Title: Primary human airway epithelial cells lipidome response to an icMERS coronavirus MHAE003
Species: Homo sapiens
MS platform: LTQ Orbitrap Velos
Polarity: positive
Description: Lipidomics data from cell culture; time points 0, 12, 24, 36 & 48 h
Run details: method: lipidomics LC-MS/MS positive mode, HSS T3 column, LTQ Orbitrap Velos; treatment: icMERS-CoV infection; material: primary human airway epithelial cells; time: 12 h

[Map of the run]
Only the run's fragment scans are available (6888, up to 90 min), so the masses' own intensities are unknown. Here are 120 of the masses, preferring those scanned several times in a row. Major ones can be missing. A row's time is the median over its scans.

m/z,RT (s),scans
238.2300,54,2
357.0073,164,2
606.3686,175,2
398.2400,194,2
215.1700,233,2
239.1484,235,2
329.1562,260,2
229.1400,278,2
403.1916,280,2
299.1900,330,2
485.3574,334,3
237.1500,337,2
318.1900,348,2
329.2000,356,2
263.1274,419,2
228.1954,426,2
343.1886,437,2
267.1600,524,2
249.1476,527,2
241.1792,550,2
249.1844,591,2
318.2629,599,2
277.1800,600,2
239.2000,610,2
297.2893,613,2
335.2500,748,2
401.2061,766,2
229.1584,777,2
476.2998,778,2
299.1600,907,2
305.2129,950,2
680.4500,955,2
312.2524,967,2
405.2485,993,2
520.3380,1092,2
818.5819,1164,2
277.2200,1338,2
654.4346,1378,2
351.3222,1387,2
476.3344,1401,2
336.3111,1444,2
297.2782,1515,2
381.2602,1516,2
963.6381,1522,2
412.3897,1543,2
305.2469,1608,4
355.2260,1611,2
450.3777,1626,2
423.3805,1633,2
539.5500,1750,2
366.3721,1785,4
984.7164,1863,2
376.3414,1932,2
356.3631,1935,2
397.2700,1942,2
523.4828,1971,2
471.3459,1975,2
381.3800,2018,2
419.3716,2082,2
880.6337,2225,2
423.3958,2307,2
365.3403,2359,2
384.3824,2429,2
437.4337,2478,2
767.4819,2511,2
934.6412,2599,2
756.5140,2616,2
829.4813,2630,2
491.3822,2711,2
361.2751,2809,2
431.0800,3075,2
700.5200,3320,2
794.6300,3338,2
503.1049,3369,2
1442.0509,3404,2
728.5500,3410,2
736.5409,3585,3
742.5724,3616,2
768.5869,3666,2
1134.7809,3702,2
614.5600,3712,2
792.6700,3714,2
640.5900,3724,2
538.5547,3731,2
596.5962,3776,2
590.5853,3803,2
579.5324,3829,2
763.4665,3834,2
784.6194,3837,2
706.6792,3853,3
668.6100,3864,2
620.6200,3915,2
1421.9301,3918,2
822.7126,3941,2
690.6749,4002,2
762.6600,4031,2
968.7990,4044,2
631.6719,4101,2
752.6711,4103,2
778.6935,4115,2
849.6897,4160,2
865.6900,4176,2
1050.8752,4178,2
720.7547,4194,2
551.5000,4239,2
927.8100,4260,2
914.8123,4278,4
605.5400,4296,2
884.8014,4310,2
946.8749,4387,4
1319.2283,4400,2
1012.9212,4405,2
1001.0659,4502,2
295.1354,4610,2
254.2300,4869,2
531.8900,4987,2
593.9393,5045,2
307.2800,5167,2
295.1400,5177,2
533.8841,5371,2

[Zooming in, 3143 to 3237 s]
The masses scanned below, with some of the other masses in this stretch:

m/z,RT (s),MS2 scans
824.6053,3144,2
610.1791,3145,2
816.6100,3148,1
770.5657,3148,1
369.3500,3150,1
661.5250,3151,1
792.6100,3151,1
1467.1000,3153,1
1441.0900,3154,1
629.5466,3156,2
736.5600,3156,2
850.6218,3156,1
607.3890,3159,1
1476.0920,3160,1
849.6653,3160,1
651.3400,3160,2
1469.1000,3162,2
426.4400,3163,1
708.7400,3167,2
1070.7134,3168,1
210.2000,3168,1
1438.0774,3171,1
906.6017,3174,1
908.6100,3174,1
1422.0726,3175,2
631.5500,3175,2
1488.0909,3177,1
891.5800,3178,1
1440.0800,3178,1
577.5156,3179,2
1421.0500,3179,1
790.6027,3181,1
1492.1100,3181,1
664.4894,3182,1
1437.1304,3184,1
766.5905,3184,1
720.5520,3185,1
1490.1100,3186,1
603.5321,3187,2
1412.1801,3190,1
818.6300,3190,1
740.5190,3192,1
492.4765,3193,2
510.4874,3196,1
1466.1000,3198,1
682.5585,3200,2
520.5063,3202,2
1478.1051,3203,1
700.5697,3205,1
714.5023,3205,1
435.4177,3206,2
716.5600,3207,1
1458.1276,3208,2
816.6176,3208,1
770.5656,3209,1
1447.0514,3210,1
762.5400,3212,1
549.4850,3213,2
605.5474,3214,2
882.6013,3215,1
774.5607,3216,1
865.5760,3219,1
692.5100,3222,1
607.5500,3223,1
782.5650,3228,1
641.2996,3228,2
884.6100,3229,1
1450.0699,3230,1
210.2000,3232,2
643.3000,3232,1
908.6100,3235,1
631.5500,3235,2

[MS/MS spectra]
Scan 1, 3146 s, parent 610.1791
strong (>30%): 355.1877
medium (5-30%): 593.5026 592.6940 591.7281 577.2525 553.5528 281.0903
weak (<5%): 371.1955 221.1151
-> Reads as siloxane background ion. A better scan would help confirm this. Confidence 0.88.

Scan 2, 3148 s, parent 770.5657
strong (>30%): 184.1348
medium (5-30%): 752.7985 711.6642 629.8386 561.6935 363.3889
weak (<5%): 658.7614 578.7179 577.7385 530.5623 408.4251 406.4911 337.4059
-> Tentative composition C43H81NO8P+.

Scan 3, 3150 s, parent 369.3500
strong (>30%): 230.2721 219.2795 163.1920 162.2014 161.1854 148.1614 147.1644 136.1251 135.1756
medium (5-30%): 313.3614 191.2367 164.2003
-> The ion is C27H45+. A better scan would help confirm this. Much of the strong signal is not assigned to this ion.

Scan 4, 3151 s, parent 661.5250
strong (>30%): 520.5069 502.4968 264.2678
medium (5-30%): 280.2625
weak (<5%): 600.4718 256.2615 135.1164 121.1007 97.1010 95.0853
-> Likely the lipid PE-Cer 34:1;O2 (C36H73N2O6P, [M+H]+). Confidence 0.83.
Annotated peaks: 264.2678 = C18H34N+ | 280.2625 = C18H34NO+ | 502.4968 = C34H64NO+ | 520.5069 = C34H66NO2+

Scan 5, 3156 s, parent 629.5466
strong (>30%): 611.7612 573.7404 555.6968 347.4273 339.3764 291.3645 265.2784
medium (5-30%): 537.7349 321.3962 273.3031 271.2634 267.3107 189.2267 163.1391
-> The ion is C41H73O4+. A better scan would help confirm this.

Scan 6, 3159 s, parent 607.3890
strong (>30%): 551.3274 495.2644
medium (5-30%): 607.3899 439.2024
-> Likely formula C38H55O4P ([M+H]+, ion C38H56O4P+). Confidence 0.86.
Chance of each structure for C38H55O4P [M+H]+: CC(C)(C)c1ccc(OP(=O)(Oc2ccc(C(C)(C)C)cc2C(C)(C)C)Oc2ccc(C(C)(C)C)cc2C(C)(C)C)cc1 (in silico): 0.16 | (2-tert-butylphenyl) bis(2,4-ditert-butylphenyl) phosphate, CC(C)(C)c1ccc(OP(=O)(Oc2ccccc2C(C)(C)C)Oc2ccc(C(C)(C)C)cc2C(C)(C)C)c(C(C)(C)C)c1: 0.04 | not listed: 0.80
Annotated peaks: 439.2024 = C26H32O4P+ | 495.2644 = C30H40O4P+ | 551.3274 = C34H48O4P+ | 607.3899 = C38H56O4P+ (precursor)

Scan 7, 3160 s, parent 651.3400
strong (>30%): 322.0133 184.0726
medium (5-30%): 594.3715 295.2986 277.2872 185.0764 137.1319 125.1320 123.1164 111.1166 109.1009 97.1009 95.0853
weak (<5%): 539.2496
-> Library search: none. No formula scored well. Low-mass fragments fit 137.1319 C10H17+, 125.1320 C9H17+, 123.1164 C9H15+, 111.1166 C8H15+, 109.1009 C8H13+, 97.1009 C7H13+, 95.0853 C7H11+.

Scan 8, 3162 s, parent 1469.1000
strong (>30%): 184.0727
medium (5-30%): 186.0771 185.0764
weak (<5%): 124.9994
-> Tentative composition C80H160NO17P2+. Confidence 0.50.
Annotated peaks: 184.0727 = C5H15NO4P+

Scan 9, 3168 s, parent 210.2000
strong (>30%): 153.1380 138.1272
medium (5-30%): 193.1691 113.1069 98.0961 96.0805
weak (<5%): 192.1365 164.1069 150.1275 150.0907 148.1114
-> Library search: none. No formula scored well.

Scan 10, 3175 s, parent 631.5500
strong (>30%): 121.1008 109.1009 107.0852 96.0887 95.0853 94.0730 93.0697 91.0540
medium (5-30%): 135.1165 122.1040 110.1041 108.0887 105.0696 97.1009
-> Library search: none. Formula candidates: C37H75O7+ 0.81. Top candidate: [M+H]+ of C37H74O7. If C37H75O7+: fragments: 135.1165 C10H15+, 121.1008 C9H13+, 109.1009 C8H13+, 107.0852 C8H11+, 105.0696 C8H9+, 97.1009 C7H13+, 95.0853 C7H11+, 93.0697 C7H9+, 91.0540 C7H7+.

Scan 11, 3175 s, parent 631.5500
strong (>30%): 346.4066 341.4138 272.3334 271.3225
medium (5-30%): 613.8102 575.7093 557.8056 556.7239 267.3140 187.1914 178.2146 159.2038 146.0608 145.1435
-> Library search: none. No formula scored well. Low-mass fragments fit 145.1435 C6H17N4+.

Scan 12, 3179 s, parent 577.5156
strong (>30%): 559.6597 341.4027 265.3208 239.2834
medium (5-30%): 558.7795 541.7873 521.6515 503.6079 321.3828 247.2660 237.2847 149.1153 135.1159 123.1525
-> The ion is C37H69O4+. A better scan would help confirm this.

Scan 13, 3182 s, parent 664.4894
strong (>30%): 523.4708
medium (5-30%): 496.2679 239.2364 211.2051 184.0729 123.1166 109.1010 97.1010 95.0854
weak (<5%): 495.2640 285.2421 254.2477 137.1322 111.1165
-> The ion is C35H71NO8P+. Confidence 1.00.
Annotated peaks: 95.0854 = C7H11+ | 97.1010 = C7H13+ | 109.1010 = C8H13+ | 111.1165 = C8H15+ | 123.1166 = C9H15+ | 137.1322 = C10H17+ | 184.0729 = C5H15NO4P+ | 211.2051 = C14H27O+ | 239.2364 = C16H31O+ | 254.2477 = C16H32NO+ | 285.2421 = C17H33O3+ | 523.4708 = C33H63O4+

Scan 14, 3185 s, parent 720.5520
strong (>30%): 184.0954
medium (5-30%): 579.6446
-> The ion is C39H79NO8P+. Confidence 0.91. Likely class: Glycerophospholipids.
Annotated peaks: 184.0954 = C9H14NO3+

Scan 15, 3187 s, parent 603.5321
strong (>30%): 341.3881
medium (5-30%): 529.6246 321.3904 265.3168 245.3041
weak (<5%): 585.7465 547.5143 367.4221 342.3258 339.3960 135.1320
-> The ion is C39H71O4+. A better scan would help confirm this. Much of the strong signal is not assigned to this ion.

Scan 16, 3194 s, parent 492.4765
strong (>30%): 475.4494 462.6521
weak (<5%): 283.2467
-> Tentative composition C32H62NO2+. Much of the strong signal is not assigned to this ion.

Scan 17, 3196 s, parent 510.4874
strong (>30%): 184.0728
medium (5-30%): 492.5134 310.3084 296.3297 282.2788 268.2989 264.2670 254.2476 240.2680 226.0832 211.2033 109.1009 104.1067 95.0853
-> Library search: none. No formula scored well. Low-mass fragments fit 109.1009 C8H13+, 104.1067 C5H14NO+, 95.0853 C7H11+.

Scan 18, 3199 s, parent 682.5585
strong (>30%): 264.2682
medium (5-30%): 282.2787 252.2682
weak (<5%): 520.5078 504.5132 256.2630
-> Tentatively the lipid HexCer 34:1;O2 (C40H77NO8, [M+H-H2O]+). Confidence 0.60.
Annotated peaks: 252.2682 = C17H34N+ | 264.2682 = C18H34N+ | 282.2787 = C18H36NO+

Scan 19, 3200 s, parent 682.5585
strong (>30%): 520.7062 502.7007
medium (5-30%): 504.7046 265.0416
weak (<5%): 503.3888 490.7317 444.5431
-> The ion is C40H76NO7+. A better scan would help confirm this. Much of the strong signal is not assigned to this ion.

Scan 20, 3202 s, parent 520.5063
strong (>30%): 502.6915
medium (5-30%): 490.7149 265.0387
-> Tentative composition C34H66NO2+. Much of the strong signal is not assigned to this ion.

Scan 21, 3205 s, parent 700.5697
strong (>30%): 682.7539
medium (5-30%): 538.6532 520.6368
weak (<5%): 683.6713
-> Tentative composition C40H78NO8+. Much of the strong signal is not assigned to this ion.

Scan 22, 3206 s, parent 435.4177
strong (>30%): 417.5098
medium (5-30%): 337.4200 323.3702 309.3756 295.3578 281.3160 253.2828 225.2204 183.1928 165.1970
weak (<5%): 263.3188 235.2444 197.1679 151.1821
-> The ion is C29H55O2+. A better scan would help confirm this. Much of the strong signal is not assigned to this ion.

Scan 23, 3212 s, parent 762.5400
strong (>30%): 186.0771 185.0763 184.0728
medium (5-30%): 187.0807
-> Level 3: PC O-36:7 | C44H76NO7P | [M+H]+.
Annotated peaks: 184.0728 = C5H15NO4P+

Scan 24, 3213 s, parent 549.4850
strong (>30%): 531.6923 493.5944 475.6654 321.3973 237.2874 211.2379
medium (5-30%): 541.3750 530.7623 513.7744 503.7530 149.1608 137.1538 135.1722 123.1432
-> The ion is C35H65O4+. A better scan would help confirm this.

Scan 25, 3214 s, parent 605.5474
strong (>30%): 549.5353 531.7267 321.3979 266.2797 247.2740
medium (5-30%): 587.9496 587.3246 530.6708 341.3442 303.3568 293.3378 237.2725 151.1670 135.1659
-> The ion is C39H73O4+. A better scan would help confirm this.

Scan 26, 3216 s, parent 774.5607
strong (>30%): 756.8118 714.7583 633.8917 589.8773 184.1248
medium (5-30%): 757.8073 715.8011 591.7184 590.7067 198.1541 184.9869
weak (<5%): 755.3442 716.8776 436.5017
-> Likely the lipid PS 36:0 (C42H82NO10P, [M+H-H2O]+). Much of the strong signal is not assigned to this ion.

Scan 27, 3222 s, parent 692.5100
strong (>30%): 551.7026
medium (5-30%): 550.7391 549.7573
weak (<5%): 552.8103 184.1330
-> Tentative composition C40H70NO8+. A better scan would help confirm this. Much of the strong signal is not assigned to this ion.

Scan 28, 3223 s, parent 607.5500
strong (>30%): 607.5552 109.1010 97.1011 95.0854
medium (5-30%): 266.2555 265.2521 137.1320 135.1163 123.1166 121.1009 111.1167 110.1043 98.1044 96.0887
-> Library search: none. No formula scored well. Low-mass fragments fit 137.1320 C10H17+, 135.1163 C10H15+, 123.1166 C9H15+, 121.1009 C9H13+, 111.1167 C8H15+, 109.1010 C8H13+, 97.1011 C7H13+, 95.0854 C7H11+.

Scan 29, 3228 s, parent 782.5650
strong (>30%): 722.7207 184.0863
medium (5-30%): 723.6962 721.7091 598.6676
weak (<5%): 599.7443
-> Tentative composition C44H81NO8P+. Confidence 0.69.

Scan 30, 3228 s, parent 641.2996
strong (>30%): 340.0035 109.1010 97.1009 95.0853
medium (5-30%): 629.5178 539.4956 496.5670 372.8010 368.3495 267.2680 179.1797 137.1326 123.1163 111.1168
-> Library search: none. No formula scored well. Low-mass fragments fit 137.1326 C10H17+, 123.1163 C9H15+, 111.1168 C8H15+, 109.1010 C8H13+, 97.1009 C7H13+, 95.0853 C7H11+.

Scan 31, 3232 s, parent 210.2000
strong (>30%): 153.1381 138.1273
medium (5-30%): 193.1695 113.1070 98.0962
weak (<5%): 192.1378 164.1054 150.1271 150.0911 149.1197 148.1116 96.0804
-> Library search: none. No formula scored well.

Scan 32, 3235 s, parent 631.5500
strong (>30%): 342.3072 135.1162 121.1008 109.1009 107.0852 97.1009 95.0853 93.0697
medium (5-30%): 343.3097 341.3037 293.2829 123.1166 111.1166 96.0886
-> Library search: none. No formula scored well. Low-mass fragments fit 135.1162 C10H15+, 123.1166 C9H15+, 121.1008 C9H13+, 111.1166 C8H15+, 109.1009 C8H13+, 107.0852 C8H11+, 97.1009 C7H13+, 95.0853 C7H11+, 93.0697 C7H9+.

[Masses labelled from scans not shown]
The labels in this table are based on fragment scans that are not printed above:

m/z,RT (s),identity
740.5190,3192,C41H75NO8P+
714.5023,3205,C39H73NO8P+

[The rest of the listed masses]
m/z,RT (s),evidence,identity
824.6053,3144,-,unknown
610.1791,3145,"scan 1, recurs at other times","probably a siloxane background ion (perhaps background, or a peak's tail)"
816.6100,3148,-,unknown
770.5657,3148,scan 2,tentatively C43H81NO8P+
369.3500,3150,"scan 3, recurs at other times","probably C27H45+ (the spectrum may be mixed) (perhaps background, or a peak's tail)"
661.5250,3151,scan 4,"likely PE-Cer 34:1;O2, C36H73N2O6P [M+H]+"
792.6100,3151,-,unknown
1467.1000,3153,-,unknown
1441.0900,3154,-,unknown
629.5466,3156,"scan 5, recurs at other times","probably C41H73O4+ (perhaps background, or a peak's tail)"
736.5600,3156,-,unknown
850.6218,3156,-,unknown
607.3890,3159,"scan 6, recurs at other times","probably C38H55O4P [M+H]+ (perhaps background, or a peak's tail)"
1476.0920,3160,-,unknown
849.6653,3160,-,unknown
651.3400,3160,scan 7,unknown
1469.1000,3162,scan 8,tentatively C80H160NO17P2+
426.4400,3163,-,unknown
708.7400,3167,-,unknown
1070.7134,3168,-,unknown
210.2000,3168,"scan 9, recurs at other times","unknown (perhaps background, or a peak's tail)"
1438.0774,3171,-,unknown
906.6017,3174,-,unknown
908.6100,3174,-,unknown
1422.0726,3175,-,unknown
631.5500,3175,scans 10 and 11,unknown
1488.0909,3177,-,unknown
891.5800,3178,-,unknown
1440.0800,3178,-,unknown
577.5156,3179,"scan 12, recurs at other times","probably C37H69O4+ (perhaps background, or a peak's tail)"
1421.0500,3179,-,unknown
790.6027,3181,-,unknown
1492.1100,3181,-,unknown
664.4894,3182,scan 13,C35H71NO8P+
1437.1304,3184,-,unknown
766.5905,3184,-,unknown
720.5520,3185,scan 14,C39H79NO8P+
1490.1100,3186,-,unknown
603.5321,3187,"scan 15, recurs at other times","probably C39H71O4+ (the spectrum may be mixed) (perhaps background, or a peak's tail)"
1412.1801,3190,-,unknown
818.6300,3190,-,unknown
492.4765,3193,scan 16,tentatively C32H62NO2+ (the spectrum may be mixed)
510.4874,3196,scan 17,unknown
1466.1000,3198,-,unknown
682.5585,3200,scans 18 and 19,"tentatively HexCer 34:1;O2, C40H77NO8 [M+H-H2O]+"
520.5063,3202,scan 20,tentatively C34H66NO2+ (the spectrum may be mixed)
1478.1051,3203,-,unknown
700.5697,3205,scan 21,tentatively C40H78NO8+ (the spectrum may be mixed)
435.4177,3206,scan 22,probably C29H55O2+ (the spectrum may be mixed)
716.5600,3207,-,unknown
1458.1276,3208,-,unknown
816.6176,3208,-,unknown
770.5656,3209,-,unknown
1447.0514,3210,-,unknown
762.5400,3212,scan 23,"PC O-36:7, C44H76NO7P [M+H]+"
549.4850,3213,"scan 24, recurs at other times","probably C35H65O4+ (perhaps background, or a peak's tail)"
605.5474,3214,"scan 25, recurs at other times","probably C39H73O4+ (perhaps background, or a peak's tail)"
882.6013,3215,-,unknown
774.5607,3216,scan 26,"likely PS 36:0, C42H82NO10P [M+H-H2O]+ (the spectrum may be mixed)"
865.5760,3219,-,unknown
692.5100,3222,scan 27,tentatively C40H70NO8+ (the spectrum may be mixed)
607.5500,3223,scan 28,unknown
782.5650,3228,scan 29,tentatively C44H81NO8P+
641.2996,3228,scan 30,unknown
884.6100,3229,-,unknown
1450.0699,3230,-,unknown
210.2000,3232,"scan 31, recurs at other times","unknown (perhaps background, or a peak's tail)"
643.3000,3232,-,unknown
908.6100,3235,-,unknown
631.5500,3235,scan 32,unknown